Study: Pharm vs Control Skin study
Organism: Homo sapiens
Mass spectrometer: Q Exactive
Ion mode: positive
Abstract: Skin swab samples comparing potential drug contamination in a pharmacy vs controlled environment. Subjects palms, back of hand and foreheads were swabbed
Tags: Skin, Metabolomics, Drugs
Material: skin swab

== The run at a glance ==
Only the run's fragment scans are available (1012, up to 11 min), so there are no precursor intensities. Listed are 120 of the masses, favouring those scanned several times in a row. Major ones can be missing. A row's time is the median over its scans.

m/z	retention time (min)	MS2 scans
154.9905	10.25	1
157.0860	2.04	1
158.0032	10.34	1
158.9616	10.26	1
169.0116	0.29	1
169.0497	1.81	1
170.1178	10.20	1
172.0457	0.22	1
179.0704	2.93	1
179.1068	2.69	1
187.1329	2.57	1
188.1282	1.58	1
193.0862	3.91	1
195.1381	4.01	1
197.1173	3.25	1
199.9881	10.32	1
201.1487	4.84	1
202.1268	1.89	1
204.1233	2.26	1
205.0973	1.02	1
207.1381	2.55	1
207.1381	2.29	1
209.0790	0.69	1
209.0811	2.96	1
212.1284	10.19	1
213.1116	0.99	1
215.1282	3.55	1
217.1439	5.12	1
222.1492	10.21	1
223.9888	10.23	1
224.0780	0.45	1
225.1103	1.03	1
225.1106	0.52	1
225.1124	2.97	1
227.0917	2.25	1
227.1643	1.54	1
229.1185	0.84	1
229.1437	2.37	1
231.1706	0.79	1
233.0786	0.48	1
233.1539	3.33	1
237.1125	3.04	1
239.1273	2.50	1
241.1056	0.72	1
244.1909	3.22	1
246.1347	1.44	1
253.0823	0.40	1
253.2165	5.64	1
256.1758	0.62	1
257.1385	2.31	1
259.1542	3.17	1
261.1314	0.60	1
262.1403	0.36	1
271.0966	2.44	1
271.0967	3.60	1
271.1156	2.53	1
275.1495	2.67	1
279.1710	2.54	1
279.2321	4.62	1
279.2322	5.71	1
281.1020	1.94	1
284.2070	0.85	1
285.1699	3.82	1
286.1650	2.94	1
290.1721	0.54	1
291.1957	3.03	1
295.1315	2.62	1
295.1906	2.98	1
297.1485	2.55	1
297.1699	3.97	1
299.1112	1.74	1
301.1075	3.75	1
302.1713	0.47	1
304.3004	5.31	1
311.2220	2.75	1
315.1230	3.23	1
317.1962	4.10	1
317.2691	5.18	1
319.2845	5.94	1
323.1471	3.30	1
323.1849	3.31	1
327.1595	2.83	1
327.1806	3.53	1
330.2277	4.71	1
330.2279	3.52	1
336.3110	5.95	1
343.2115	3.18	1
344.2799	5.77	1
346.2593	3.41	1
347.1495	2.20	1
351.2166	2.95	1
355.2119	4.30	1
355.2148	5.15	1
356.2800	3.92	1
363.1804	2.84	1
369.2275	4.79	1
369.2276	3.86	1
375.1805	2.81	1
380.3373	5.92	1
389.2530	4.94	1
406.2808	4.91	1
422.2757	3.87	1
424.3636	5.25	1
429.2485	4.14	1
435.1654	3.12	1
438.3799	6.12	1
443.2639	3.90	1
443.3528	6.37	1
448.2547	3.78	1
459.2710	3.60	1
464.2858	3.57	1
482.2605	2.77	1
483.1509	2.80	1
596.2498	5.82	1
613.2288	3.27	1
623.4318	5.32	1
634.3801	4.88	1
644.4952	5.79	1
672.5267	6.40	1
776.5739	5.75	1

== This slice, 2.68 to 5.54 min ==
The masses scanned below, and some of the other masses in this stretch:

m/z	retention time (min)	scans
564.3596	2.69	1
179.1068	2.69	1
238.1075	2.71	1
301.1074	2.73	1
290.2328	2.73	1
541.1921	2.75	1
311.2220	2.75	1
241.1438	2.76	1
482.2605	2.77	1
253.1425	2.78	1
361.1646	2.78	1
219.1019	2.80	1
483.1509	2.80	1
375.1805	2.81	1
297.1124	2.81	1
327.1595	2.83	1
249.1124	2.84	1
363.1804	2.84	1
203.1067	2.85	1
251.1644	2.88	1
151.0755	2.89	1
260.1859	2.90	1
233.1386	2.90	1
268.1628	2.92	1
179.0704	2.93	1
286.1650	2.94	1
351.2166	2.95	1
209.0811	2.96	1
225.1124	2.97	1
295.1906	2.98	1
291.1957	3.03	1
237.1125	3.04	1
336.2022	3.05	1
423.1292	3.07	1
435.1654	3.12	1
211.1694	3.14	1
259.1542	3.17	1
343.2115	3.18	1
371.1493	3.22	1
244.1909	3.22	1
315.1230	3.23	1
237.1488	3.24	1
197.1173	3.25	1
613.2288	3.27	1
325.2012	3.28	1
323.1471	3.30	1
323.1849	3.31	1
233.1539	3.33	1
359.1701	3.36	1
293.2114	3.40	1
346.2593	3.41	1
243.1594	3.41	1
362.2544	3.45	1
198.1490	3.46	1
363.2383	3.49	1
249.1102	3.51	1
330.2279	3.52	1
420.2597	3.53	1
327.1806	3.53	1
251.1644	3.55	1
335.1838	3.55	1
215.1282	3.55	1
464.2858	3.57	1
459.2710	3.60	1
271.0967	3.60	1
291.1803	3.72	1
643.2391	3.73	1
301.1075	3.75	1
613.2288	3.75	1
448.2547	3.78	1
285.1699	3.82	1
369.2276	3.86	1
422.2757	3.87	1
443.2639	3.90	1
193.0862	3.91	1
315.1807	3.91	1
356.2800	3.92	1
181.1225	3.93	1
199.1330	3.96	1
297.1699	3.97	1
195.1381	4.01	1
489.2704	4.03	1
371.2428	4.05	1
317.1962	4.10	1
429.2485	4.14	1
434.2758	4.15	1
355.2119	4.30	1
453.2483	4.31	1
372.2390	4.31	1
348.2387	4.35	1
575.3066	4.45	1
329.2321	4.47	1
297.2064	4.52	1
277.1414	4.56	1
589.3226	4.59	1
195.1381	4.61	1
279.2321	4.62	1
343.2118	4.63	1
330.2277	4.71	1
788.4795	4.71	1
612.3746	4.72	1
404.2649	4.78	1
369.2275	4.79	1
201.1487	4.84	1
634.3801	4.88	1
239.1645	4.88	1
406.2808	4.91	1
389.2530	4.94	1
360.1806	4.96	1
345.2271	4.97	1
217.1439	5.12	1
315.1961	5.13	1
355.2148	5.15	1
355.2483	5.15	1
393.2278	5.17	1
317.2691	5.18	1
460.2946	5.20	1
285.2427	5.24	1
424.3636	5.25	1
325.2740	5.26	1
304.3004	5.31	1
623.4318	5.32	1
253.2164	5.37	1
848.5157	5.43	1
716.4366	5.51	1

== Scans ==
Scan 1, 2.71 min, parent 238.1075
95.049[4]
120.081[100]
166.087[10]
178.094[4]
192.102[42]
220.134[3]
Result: [M+H]+ of C12H15NO4; best candidate, uncertain: N-lactoyl-phenylalanine, CC(O)C(=O)NC(Cc1ccccc1)C(=O)O. Likely class: Carboxylic acids and derivatives.
Peak assignments: 192.102 C11H14NO2+; 166.087 C9H12NO2+; 120.081 C8H10N+; 95.049 C6H7O+
Possible structures for C12H15NO4 [M+H]+ (probability): 0.58 N-lactoyl-phenylalanine, CC(O)C(=O)NC(Cc1ccccc1)C(=O)O; 0.07 3-hydroxypropionyl phenylalanine, O=C(CCO)NC(Cc1ccccc1)C(=O)O; 0.35 none of these

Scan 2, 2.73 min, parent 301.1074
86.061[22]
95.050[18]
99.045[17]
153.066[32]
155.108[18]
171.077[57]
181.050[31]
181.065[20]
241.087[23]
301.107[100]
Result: The ion is C17H17O5+. A better scan would help confirm this.
Peak assignments: 301.107 precursor; 241.087 C15H13O3+; 181.065 C13H9O+; 181.050 C9H9O4+; 99.045 C5H7O2+; 95.050 C6H7O+

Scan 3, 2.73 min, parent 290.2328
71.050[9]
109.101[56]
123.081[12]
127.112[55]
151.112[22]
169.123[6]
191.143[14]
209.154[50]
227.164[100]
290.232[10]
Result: Best ion formula, uncertain: C15H32NO4+.
Peak assignments: 290.232 precursor; 227.164 C13H23O3+; 209.154 C13H21O2+; 191.143 C13H19O+; 151.112 C10H15O+; 127.112 C8H15O+; 109.101 C8H13+; 71.050 C4H7O+

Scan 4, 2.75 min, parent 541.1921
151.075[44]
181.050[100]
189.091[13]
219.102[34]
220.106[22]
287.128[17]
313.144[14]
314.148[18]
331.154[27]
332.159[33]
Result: C25H33O13+; most likely C25H32O13 as [M+H]+. No structure assigned.
Peak assignments: 331.154 C19H23O5+; 313.144 C19H21O4+; 287.128 C17H19O4+; 219.102 C13H15O3+; 189.091 C12H13O2+; 181.050 C9H9O4+; 151.075 C9H11O2+

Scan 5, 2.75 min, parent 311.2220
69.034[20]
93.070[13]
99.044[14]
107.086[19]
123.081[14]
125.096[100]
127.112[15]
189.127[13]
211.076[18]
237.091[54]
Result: Tentatively the lipid FA 18:3;O2 (C18H30O4, [M+H]+).
Peak assignments: 127.112 C8H15O+; 125.096 C8H13O+; 107.086 C8H11+; 99.044 C5H7O2+; 93.070 C7H9+; 69.034 C4H5O+

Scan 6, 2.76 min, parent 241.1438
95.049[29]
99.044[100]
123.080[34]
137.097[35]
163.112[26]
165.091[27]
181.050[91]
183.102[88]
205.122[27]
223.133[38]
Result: C13H21O4+; most likely C13H20O4 as [M+H]+. No structure assigned.
Peak assignments: 223.133 C13H19O3+; 205.122 C13H17O2+; 183.102 C10H15O3+; 165.091 C10H13O2+; 163.112 C11H15O+; 137.097 C9H13O+; 99.044 C5H7O2+; 95.049 C6H7O+

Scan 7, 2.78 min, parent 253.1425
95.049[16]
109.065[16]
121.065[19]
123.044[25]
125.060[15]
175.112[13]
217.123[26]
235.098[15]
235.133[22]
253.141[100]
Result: Fragments with one fitting formula: 125.060 C7H9O2+, 123.044 C7H7O2+, 121.065 C8H9O+, 109.065 C7H9O+, 95.049 C6H7O+.

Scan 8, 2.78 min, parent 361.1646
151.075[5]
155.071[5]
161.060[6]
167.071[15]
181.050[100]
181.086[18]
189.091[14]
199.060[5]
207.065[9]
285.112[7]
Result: C20H25O6+; most likely C20H24O6 as [M+H]+. No structure assigned.
Peak assignments: 285.112 C17H17O4+; 207.065 C11H11O4+; 199.060 C9H11O5+; 189.091 C12H13O2+; 181.086 C10H13O3+; 181.050 C9H9O4+; 167.071 C9H11O3+; 161.060 C10H9O2+; 155.071 C8H11O3+; 151.075 C9H11O2+

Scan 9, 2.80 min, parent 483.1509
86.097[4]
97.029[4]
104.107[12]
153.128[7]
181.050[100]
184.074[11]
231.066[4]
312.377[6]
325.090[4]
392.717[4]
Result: C22H27O12+; most likely C22H26O12 as [M+H]+. No structure assigned.
Peak assignments: 231.066 C13H11O4+; 181.050 C9H9O4+; 153.128 C10H17O+
Possible structures for C22H26O12 [M+H]+ (probability): 0.19 4-Hydroxy-2-methoxyphenol 1-O-(6-O-syringoyl)glucoside, COc1cc(O)ccc1OC1OC(COC(=O)c2cc(OC)c(O)c(OC)c2)C(O)C(O)C1O; 0.09 COc1cc(OC2OC(COC(=O)c3cc(OC)c(O)c(OC)c3)C(O)C(O)C2O)ccc1O; 0.72 none of these

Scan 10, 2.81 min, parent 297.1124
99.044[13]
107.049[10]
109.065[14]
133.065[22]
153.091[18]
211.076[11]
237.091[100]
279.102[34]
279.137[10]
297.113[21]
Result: The ion is C18H17O4+. May be an in-source fragment.
Peak assignments: 297.113 precursor; 279.102 C18H15O3+; 237.091 C16H13O2+; 211.076 C14H11O2+; 133.065 C9H9O+; 109.065 C7H9O+; 107.049 C7H7O+; 99.044 C5H7O2+

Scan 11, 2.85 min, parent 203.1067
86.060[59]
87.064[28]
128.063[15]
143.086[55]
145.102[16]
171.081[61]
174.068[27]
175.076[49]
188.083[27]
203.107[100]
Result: The ion is C13H15O2+.
Peak assignments: 203.107 precursor; 188.083 C12H12O2+•; 175.076 C11H11O2+; 174.068 C11H10O2+•; 171.081 C12H11O+; 145.102 C11H13+; 143.086 C11H11+; 128.063 C10H8+•

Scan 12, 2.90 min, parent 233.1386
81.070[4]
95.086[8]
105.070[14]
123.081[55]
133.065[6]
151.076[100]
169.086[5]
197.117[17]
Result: C11H21O5+; most likely C11H20O5 as [M+H]+. No structure assigned.
Peak assignments: 197.117 C11H17O3+; 169.086 C9H13O3+; 151.076 C9H11O2+; 133.065 C9H9O+; 105.070 C8H9+; 95.086 C7H11+

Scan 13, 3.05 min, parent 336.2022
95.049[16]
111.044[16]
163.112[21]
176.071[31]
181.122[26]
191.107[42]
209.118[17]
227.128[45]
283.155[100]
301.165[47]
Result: The ion is C15H30NO7+.
Peak assignments: 301.165 C15H25O6+; 283.155 C15H23O5+; 227.128 C12H19O4+; 209.118 C12H17O3+; 191.107 C12H15O2+; 181.122 C11H17O2+; 176.071 C10H10NO2+; 163.112 C11H15O+; 111.044 C6H7O2+; 95.049 C6H7O+

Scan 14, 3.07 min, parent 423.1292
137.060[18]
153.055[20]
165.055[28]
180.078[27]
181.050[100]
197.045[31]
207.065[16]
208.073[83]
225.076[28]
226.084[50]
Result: C20H23O10+; most likely C20H22O10 as [M+H]+. No structure assigned.
Peak assignments: 226.084 C11H14O5+•; 225.076 C11H13O5+; 208.073 C11H12O4+•; 207.065 C11H11O4+; 197.045 C9H9O5+; 181.050 C9H9O4+; 180.078 C10H12O3+•; 165.055 C9H9O3+; 153.055 C8H9O3+; 137.060 C8H9O2+
Possible structures for C20H22O10 [M+H]+ (probability): 0.47 COc1cc(C(=O)C(CO)Oc2c(OC)cc(C(=O)O)cc2OC)cc(OC)c1O; 0.53 none of these

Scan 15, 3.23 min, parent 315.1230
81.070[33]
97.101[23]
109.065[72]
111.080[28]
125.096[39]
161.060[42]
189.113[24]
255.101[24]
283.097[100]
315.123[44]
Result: The ion is C18H19O5+.
Peak assignments: 315.123 precursor; 283.097 C17H15O4+; 255.101 C16H15O3+; 161.060 C10H9O2+; 125.096 C8H13O+; 111.080 C7H11O+; 109.065 C7H9O+; 97.101 C7H13+; 81.070 C6H9+

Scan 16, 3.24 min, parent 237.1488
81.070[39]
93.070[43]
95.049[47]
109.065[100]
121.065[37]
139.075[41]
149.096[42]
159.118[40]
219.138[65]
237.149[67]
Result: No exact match. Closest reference: Dihydroartemisinin, CC1CCC2C(C)C(O)OC3OC4(C)CCC1C32OO4 ([M+H-2H2O]+ 249.1485), shifted by -12.0000 (-C). Ion formula C14H21O3+. The link is tentative.
Peak assignments: 237.149 precursor; 219.138 C14H19O2+; 159.118 C12H15+; 149.096 C10H13O+; 139.075 C8H11O2+; 121.065 C8H9O+; 109.065 C7H9O+; 95.049 C6H7O+; 93.070 C7H9+; 81.070 C6H9+

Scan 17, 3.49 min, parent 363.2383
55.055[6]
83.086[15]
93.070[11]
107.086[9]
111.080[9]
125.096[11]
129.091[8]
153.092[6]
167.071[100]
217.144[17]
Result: C18H35O7+; most likely C18H34O7 as [M+H]+. No structure assigned.
Peak assignments: 217.144 C11H21O4+; 167.071 C9H11O3+; 153.092 C9H13O2+; 129.091 C7H13O2+; 125.096 C8H13O+; 111.080 C7H11O+; 107.086 C8H11+; 93.070 C7H9+; 83.086 C6H11+; 55.055 C4H7+

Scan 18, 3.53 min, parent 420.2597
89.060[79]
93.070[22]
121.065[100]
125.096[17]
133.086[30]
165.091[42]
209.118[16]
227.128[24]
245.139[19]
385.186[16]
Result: Best ion formula, uncertain: C20H38NO8+.
Peak assignments: 245.139 C12H21O5+; 227.128 C12H19O4+; 209.118 C12H17O3+; 165.091 C10H13O2+; 133.086 C6H13O3+; 125.096 C8H13O+; 121.065 C8H9O+; 93.070 C7H9+; 89.060 C4H9O2+

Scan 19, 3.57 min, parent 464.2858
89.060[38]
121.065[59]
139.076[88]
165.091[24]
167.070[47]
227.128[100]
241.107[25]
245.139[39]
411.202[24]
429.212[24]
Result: C22H42NO9+; most likely C22H38O9 as [M+NH4]+. No structure assigned.
Peak assignments: 245.139 C12H21O5+; 241.107 C12H17O5+; 227.128 C12H19O4+; 167.070 C9H11O3+; 165.091 C10H13O2+; 139.076 C8H11O2+; 121.065 C8H9O+; 89.060 C4H9O2+

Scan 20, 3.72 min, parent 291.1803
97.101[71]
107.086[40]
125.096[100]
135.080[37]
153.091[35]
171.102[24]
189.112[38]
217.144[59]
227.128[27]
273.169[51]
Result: C14H27O6+; most likely C14H26O6 as [M+H]+. No structure assigned.
Peak assignments: 227.128 C12H19O4+; 217.144 C11H21O4+; 189.112 C9H17O4+; 171.102 C9H15O3+; 153.091 C9H13O2+; 135.080 C9H11O+; 125.096 C8H13O+; 107.086 C8H11+; 97.101 C7H13+
Possible structures for C14H26O6 [M+H]+ (probability): 0.18 9-O-(2,3-dihydroxypropyl) 1-O-ethyl nonanedioate, CCOC(=O)CCCCCCCC(=O)OCC(O)CO (in silico); 0.82 none of these

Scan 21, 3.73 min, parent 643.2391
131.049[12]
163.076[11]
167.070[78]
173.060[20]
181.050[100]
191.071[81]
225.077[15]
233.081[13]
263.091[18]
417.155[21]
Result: C33H39O13+; most likely C33H38O13 as [M+H]+. No structure assigned. Likely class: Furanoid lignans.
Peak assignments: 417.155 C22H25O8+; 263.091 C14H15O5+; 233.081 C13H13O4+; 225.077 C11H13O5+; 191.071 C11H11O3+; 181.050 C9H9O4+; 173.060 C11H9O2+; 167.070 C9H11O3+; 163.076 C10H11O2+; 131.049 C9H7O+

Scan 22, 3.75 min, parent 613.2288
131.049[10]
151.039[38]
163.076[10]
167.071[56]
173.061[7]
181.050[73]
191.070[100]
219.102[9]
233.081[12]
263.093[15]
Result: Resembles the [M+H]+ spectrum of HDPP-syringaresinol (COc1cc(C(=O)C(CO)Oc2c(OC)cc(C3OCC4C(c5cc(OC)c(O)c(OC)c5)OCC34)cc2OC)cc(OC)c1O, m/z 643.2385); the precursor differs by -CH2O. So [M+H]+ of C32H36O12. The formula is firmer than the structure.
Peak assignments: 263.093 C14H15O5+; 233.081 C13H13O4+; 219.102 C13H15O3+; 191.070 C11H11O3+; 181.050 C9H9O4+; 173.061 C11H9O2+; 167.071 C9H11O3+; 163.076 C10H11O2+; 151.039 C8H7O3+; 131.049 C9H7O+

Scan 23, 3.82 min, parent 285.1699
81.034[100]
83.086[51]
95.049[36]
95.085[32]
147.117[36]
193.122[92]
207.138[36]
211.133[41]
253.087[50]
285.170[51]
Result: C15H25O5+; most likely C15H24O5 as [M+H]+. No structure assigned.
Peak assignments: 285.170 precursor; 211.133 C12H19O3+; 207.138 C13H19O2+; 193.122 C12H17O2+; 147.117 C11H15+; 95.085 C7H11+; 95.049 C6H7O+; 83.086 C6H11+; 81.034 C5H5O+
Possible structures for C15H24O5 [M+H]+ (probability): 0.11 O=C(CCCCCCCc1ccco1)OCC(O)CO (in silico); 0.06 CCC=CCC1C(=O)CCC1CC(=O)OCC(O)CO; 0.05 CCC=CCC(O)C1CC2OC(CC(=O)OC)CC2O1; 0.78 none of these

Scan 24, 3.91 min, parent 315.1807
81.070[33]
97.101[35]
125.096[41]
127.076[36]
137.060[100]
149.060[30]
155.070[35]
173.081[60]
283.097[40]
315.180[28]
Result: Best ion formula, uncertain: C16H27O6+.
Peak assignments: 315.180 precursor; 173.081 C8H13O4+; 155.070 C8H11O3+; 149.060 C9H9O2+; 137.060 C8H9O2+; 127.076 C7H11O2+; 125.096 C8H13O+; 97.101 C7H13+; 81.070 C6H9+

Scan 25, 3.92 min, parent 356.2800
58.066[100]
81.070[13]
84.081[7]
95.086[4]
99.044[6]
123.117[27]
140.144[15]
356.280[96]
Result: The ion is C20H38NO4+. Likely class: Fatty Acyls.
Peak assignments: 356.280 precursor; 140.144 C9H18N+; 123.117 C9H15+; 99.044 C5H7O2+; 84.081 C5H10N+; 81.070 C6H9+; 58.066 C3H8N+

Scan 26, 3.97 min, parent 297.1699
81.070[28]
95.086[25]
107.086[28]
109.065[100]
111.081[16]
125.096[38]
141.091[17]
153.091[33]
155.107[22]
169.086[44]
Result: The ion is C16H25O5+.
Peak assignments: 169.086 C9H13O3+; 155.107 C9H15O2+; 153.091 C9H13O2+; 141.091 C8H13O2+; 125.096 C8H13O+; 111.081 C7H11O+; 109.065 C7H9O+; 107.086 C8H11+; 95.086 C7H11+; 81.070 C6H9+

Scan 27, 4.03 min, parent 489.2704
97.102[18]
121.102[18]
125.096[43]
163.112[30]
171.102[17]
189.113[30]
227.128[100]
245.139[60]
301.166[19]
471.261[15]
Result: The ion is C24H41O10+.
Peak assignments: 301.166 C15H25O6+; 245.139 C12H21O5+; 227.128 C12H19O4+; 189.113 C9H17O4+; 171.102 C9H15O3+; 163.112 C11H15O+; 125.096 C8H13O+; 121.102 C9H13+; 97.102 C7H13+

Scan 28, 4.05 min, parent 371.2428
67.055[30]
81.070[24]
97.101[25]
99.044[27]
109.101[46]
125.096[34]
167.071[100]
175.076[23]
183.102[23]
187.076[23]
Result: C20H35O6+; most likely C20H34O6 as [M+H]+. No structure assigned.
Peak assignments: 187.076 C12H11O2+; 183.102 C10H15O3+; 175.076 C11H11O2+; 167.071 C9H11O3+; 125.096 C8H13O+; 109.101 C8H13+; 99.044 C5H7O2+; 97.101 C7H13+; 81.070 C6H9+; 67.055 C5H7+

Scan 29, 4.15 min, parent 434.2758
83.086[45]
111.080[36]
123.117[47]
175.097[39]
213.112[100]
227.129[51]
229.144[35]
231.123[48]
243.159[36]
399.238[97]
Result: C21H40NO8+; most likely C21H36O8 as [M+NH4]+. No structure assigned.
Peak assignments: 399.238 C21H35O7+; 243.159 C13H23O4+; 231.123 C11H19O5+; 229.144 C12H21O4+; 227.129 C12H19O4+; 213.112 C11H17O4+; 175.097 C8H15O4+; 123.117 C9H15+; 111.080 C7H11O+; 83.086 C6H11+

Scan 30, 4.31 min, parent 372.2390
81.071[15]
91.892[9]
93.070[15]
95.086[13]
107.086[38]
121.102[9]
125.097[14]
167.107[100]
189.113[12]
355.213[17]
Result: C19H34NO6+; most likely C19H30O6 as [M+NH4]+. No structure assigned.
Peak assignments: 355.213 C19H31O6+; 189.113 C9H17O4+; 167.107 C10H15O2+; 125.097 C8H13O+; 121.102 C9H13+; 107.086 C8H11+; 95.086 C7H11+; 93.070 C7H9+; 81.071 C6H9+

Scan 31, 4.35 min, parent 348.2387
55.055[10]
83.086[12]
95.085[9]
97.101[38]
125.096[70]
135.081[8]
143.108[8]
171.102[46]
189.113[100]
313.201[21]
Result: C17H34NO6+; most likely C17H30O6 as [M+NH4]+. No structure assigned. Likely class: Fatty Acyls.
Peak assignments: 313.201 C17H29O5+; 189.113 C9H17O4+; 171.102 C9H15O3+; 135.081 C9H11O+; 125.096 C8H13O+; 97.101 C7H13+; 95.085 C7H11+; 83.086 C6H11+; 55.055 C4H7+

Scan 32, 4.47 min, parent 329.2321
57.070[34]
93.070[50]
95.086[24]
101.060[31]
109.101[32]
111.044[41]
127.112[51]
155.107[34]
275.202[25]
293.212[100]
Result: C18H33O5+; most likely C18H32O5 as [M+H]+. No structure assigned.
Peak assignments: 293.212 C18H29O3+; 275.202 C18H27O2+; 155.107 C9H15O2+; 127.112 C8H15O+; 111.044 C6H7O2+; 109.101 C8H13+; 101.060 C5H9O2+; 95.086 C7H11+; 93.070 C7H9+; 57.070 C4H9+

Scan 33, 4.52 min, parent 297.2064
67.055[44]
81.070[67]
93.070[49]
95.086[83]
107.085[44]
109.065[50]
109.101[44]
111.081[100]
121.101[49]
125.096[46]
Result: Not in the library, but it fragments like FA 18:3;O offset by +1.9793 = +O -CH2. Formula C17H28O4, [M+H]+. Treat the relationship as a lead only.
Peak assignments: 125.096 C8H13O+; 121.101 C9H13+; 111.081 C7H11O+; 109.101 C8H13+; 109.065 C7H9O+; 107.085 C8H11+; 95.086 C7H11+; 93.070 C7H9+; 81.070 C6H9+; 67.055 C5H7+

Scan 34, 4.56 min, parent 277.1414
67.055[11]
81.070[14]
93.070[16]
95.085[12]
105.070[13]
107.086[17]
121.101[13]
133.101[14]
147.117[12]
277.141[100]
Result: C14H22NaO4+; most likely C14H22O4 as [M+Na]+. No structure assigned.
Peak assignments: 277.141 precursor; 147.117 C11H15+; 133.101 C10H13+; 121.101 C9H13+; 107.086 C8H11+; 105.070 C8H9+; 95.085 C7H11+; 93.070 C7H9+; 81.070 C6H9+; 67.055 C5H7+

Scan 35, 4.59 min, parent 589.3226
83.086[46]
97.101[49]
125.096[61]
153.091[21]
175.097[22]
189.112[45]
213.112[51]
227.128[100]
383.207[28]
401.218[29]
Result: The ion is C29H49O12+. Likely class: Glycerolipids.
Peak assignments: 401.218 C20H33O8+; 383.207 C20H31O7+; 227.128 C12H19O4+; 213.112 C11H17O4+; 189.112 C9H17O4+; 175.097 C8H15O4+; 153.091 C9H13O2+; 125.096 C8H13O+; 97.101 C7H13+; 83.086 C6H11+

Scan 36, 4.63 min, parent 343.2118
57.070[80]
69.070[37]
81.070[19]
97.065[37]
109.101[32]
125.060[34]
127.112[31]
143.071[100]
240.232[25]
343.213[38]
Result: The ion is C18H31O6+.
Peak assignments: 343.213 precursor; 143.071 C7H11O3+; 127.112 C8H15O+; 125.060 C7H9O2+; 109.101 C8H13+; 97.065 C6H9O+; 81.070 C6H9+; 69.070 C5H9+; 57.070 C4H9+

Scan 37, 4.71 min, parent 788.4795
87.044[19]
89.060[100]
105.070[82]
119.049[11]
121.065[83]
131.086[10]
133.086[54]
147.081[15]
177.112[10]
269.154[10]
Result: C40H70NO14+; most likely C40H66O14 as [M+NH4]+. No structure assigned.
Peak assignments: 269.154 C18H21O2+; 177.112 C8H17O4+; 147.081 C10H11O+; 133.086 C6H13O3+; 131.086 C10H11+; 121.065 C8H9O+; 119.049 C8H7O+; 105.070 C8H9+; 89.060 C4H9O2+; 87.044 C4H7O2+

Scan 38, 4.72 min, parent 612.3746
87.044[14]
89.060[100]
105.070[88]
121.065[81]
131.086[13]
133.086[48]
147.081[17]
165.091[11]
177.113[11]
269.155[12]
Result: C32H54NO10+; most likely C32H50O10 as [M+NH4]+. No structure assigned.
Peak assignments: 269.155 C18H21O2+; 177.113 C8H17O4+; 165.091 C10H13O2+; 147.081 C10H11O+; 133.086 C6H13O3+; 131.086 C10H11+; 121.065 C8H9O+; 105.070 C8H9+; 89.060 C4H9O2+; 87.044 C4H7O2+
Possible structures for C32H50O10 [M+NH4]+ (probability): 0.09 CC(c1ccccc1)c1ccc(OCCOCCOCCOCCOCCOCCOCCOCCOCCO)cc1 (in silico); 0.03 OCCOCCOCCOCCOCCOCCOCCOCCOCCOc1ccccc1CCc1ccccc1 (in silico); 0.88 none of these

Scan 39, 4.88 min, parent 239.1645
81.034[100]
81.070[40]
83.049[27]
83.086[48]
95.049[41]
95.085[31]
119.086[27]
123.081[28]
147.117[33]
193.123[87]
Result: C14H23O3+; most likely C14H22O3 as [M+H]+. No structure assigned.
Peak assignments: 193.123 C12H17O2+; 147.117 C11H15+; 119.086 C9H11+; 95.085 C7H11+; 95.049 C6H7O+; 83.086 C6H11+; 83.049 C5H7O+; 81.070 C6H9+; 81.034 C5H5O+
Possible structures for C14H22O3 [M+H]+ (probability): 0.13 CCOC(=O)CCCCCCCc1ccco1 (in silico); 0.03 ethyl 7-(2-oxocyclopent-3-en-1-yl)heptanoate, CCOC(=O)CCCCCCC1CC=CC1=O; 0.84 none of these

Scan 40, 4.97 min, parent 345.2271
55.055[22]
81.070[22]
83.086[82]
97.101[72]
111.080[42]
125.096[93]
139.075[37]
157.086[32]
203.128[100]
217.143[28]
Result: C18H33O6+; most likely C18H32O6 as [M+H]+. No structure assigned. Likely class: Fatty Acyls.
Peak assignments: 217.143 C11H21O4+; 203.128 C10H19O4+; 157.086 C8H13O3+; 139.075 C8H11O2+; 125.096 C8H13O+; 111.080 C7H11O+; 97.101 C7H13+; 83.086 C6H11+; 81.070 C6H9+; 55.055 C4H7+

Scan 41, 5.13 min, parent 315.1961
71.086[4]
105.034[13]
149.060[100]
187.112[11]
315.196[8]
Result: C20H27O3+; most likely C20H26O3 as [M+H]+. No structure assigned.
Peak assignments: 315.196 precursor; 187.112 C13H15O+; 149.060 C9H9O2+; 105.034 C7H5O+
Possible structures for C20H26O3 [M+H]+ (probability): 0.25 CC(C)c1ccc2c(c1)C(=O)CC1C(C)(C(=O)O)CCCC21C; 0.12 CC(C)c1ccc2c(c1)C(=O)CC1C(C)(OC=O)CCCC21C; 0.07 C=C(CO)c1ccc2c(c1)CCC1C(C)(C(=O)O)CCCC21C; 0.05 Estradiol acetate, CC(=O)Oc1ccc2c(c1)CCC1C2CCC2(C)C(O)CCC12; 0.03 CC(C)c1c(O)ccc2c1C=CC1C(C)(C(=O)O)CCCC21C; 0.48 none of these

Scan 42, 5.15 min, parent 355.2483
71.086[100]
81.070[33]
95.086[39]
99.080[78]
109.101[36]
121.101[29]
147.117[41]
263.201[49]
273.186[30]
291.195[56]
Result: C20H35O5+; most likely C20H34O5 as [M+H]+. No structure assigned.
Peak assignments: 291.195 C18H27O3+; 273.186 C18H25O2+; 263.201 C17H27O2+; 147.117 C11H15+; 121.101 C9H13+; 109.101 C8H13+; 99.080 C6H11O+; 95.086 C7H11+; 81.070 C6H9+; 71.086 C5H11+

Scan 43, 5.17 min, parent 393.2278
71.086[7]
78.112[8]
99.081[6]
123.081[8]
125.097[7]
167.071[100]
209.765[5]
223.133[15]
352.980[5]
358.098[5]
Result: The ion is C22H33O6+.
Peak assignments: 223.133 C13H19O3+; 167.071 C9H11O3+; 125.097 C8H13O+; 99.081 C6H11O+; 71.086 C5H11+

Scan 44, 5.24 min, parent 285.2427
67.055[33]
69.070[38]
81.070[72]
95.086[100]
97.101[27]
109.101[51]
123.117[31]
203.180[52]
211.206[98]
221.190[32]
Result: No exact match. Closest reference: FA 18:1 ([M+H]+ 283.2632), shifted by +1.9793 (+O -CH2). Ion C17H33O3+, neutral C17H32O3. The link is tentative.
Peak assignments: 221.190 C15H25O+; 123.117 C9H15+; 109.101 C8H13+; 97.101 C7H13+; 95.086 C7H11+; 81.070 C6H9+; 69.070 C5H9+; 67.055 C5H7+

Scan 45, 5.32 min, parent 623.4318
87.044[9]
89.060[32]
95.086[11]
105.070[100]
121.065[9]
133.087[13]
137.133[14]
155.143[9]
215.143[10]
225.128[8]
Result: Fragments with one fitting formula: 155.143 C10H19O+, 137.133 C10H17+, 133.087 C6H13O3+, 105.070 C8H9+, 95.086 C7H11+, 89.060 C4H9O2+, 87.044 C4H7O2+. Commonly read as 89.060 (polyethylene glycol unit), though other structures fit.

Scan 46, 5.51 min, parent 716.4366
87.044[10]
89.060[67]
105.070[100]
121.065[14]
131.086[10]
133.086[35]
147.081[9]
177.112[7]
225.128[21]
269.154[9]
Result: Best ion formula, uncertain: C40H62NO10+.
Peak assignments: 269.154 C18H21O2+; 225.128 C16H17O+; 147.081 C10H11O+; 131.086 C10H11+; 121.065 C8H9O+; 105.070 C8H9+; 87.044 C4H7O2+

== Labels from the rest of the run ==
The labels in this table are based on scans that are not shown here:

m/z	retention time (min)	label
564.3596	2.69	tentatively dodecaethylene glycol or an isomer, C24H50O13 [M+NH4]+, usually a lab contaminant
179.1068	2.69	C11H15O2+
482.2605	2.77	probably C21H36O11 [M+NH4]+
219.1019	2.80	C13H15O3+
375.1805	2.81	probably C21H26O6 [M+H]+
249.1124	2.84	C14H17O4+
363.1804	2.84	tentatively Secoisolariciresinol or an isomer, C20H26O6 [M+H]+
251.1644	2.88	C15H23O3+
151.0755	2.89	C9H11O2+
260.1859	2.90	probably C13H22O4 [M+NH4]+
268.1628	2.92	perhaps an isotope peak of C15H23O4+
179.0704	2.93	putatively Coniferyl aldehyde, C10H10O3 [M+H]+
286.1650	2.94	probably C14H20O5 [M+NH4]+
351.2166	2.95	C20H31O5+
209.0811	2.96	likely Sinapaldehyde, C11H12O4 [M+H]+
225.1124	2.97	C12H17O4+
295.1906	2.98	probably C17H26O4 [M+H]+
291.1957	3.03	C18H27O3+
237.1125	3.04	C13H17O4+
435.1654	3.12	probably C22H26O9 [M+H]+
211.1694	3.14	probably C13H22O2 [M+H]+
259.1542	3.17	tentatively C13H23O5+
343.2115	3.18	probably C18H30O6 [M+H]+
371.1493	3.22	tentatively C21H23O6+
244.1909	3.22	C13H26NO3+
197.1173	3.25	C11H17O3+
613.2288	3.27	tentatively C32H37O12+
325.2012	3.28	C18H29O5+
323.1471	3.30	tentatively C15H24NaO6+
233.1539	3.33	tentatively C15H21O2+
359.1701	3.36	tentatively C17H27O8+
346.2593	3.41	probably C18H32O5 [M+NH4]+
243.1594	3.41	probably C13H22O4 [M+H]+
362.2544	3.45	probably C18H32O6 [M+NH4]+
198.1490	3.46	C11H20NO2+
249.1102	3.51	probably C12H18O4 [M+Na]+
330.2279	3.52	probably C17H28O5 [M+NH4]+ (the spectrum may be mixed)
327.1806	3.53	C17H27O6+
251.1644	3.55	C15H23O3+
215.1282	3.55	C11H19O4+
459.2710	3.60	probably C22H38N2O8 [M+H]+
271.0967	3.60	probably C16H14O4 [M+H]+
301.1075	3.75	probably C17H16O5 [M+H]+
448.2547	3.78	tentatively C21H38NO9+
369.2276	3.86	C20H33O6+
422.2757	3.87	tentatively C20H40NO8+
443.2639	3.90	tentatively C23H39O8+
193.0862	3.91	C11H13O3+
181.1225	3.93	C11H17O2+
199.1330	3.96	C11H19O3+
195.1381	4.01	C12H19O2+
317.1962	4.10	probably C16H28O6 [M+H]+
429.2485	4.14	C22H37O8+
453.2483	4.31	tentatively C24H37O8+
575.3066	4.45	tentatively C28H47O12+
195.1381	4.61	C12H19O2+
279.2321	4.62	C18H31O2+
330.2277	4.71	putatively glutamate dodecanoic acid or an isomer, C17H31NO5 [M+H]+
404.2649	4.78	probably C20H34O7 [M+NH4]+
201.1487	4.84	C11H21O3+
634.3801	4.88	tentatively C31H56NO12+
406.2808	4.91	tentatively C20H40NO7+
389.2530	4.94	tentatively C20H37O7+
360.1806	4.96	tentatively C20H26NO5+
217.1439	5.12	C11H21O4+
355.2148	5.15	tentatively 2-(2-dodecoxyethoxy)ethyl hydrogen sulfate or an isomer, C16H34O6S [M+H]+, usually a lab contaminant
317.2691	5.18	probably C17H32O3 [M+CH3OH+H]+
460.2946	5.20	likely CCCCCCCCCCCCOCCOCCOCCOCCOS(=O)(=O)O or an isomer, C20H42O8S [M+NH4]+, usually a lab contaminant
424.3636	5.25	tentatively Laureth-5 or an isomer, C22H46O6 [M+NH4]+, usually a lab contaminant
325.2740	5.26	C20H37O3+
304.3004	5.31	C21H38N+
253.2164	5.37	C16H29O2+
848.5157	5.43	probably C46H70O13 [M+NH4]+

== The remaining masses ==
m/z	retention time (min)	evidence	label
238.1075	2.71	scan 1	tentatively N-lactoyl-phenylalanine, C12H15NO4 [M+H]+
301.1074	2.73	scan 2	probably C17H17O5+
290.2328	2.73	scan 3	tentatively C15H32NO4+
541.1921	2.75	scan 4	probably C25H32O13 [M+H]+
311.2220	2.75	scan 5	tentatively FA 18:3;O2, C18H30O4 [M+H]+
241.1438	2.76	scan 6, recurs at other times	probably C13H20O4 [M+H]+ (perhaps background, or a peak's tail)
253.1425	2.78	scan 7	no label
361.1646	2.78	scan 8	probably C20H24O6 [M+H]+
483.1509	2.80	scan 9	probably C22H26O12 [M+H]+
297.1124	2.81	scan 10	C18H17O4+
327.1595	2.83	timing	probably [M+H-2H2O]+ of the molecule that gives 363.1804 (tentatively Secoisolariciresinol or an isomer)
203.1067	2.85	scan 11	C13H15O2+
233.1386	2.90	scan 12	probably C11H20O5 [M+H]+
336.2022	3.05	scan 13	C15H30NO7+
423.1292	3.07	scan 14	probably C20H22O10 [M+H]+
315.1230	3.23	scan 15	C18H19O5+
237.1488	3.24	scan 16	C14H21O3+
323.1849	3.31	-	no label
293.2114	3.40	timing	probably [M+H-2H2O]+ of the molecule that gives 346.2593 (C18H32O5)
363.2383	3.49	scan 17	probably C18H34O7 [M+H]+
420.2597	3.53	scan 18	tentatively C20H38NO8+
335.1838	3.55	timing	probably [M+Na]+ of the molecule that gives 330.2279 (C17H28O5)
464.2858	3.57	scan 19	probably C22H38O9 [M+NH4]+
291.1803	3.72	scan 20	probably C14H26O6 [M+H]+
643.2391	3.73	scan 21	probably C33H38O13 [M+H]+
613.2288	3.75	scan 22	probably C32H36O12 [M+H]+
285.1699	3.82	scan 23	probably C15H24O5 [M+H]+
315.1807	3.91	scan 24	tentatively C16H27O6+
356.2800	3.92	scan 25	C20H38NO4+
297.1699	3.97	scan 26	C16H25O5+
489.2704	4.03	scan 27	C24H41O10+
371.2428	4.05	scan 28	probably C20H34O6 [M+H]+
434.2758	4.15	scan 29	probably C21H36O8 [M+NH4]+
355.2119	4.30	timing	probably [M+H]+ of the molecule that gives 372.2390 (C19H30O6)
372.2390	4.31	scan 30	probably C19H30O6 [M+NH4]+
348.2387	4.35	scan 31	probably C17H30O6 [M+NH4]+
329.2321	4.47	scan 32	probably C18H32O5 [M+H]+
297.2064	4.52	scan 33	probably C17H28O4 [M+H]+
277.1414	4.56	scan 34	probably C14H22O4 [M+Na]+
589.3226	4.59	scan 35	C29H49O12+
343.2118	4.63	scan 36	C18H31O6+
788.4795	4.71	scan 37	probably C40H66O14 [M+NH4]+
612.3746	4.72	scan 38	probably C32H50O10 [M+NH4]+
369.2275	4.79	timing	probably [M+H-H2O]+ of the molecule that gives 404.2649 (C20H34O7)
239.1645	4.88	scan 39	probably C14H22O3 [M+H]+
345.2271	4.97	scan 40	probably C18H32O6 [M+H]+
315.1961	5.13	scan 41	probably C20H26O3 [M+H]+
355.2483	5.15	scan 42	probably C20H34O5 [M+H]+
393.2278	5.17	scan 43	C22H33O6+
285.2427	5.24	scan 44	probably C17H32O3 [M+H]+
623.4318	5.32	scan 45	no label
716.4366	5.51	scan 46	tentatively C40H62NO10+

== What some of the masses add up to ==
- At 2.84 min, 2 masses probably come from one molecule, tentatively Secoisolariciresinol or an isomer (C20H26O6): 363.1804 [M+H]+ and 327.1595 [M+H-2H2O]+.
- At 3.41 min, 2 masses probably come from one molecule, C18H32O5: 346.2593 [M+NH4]+ and 293.2114 [M+H-2H2O]+.
- At 3.52 min, 2 masses probably come from one molecule, C17H28O5: 330.2279 [M+NH4]+ and 335.1838 [M+Na]+.
- At 4.31 min, 2 masses probably come from one molecule, C19H30O6: 372.2390 [M+NH4]+ and 355.2119 [M+H]+.
- At 4.78 min, 2 masses probably come from one molecule, C20H34O7: 404.2649 [M+NH4]+ and 369.2275 [M+H-H2O]+.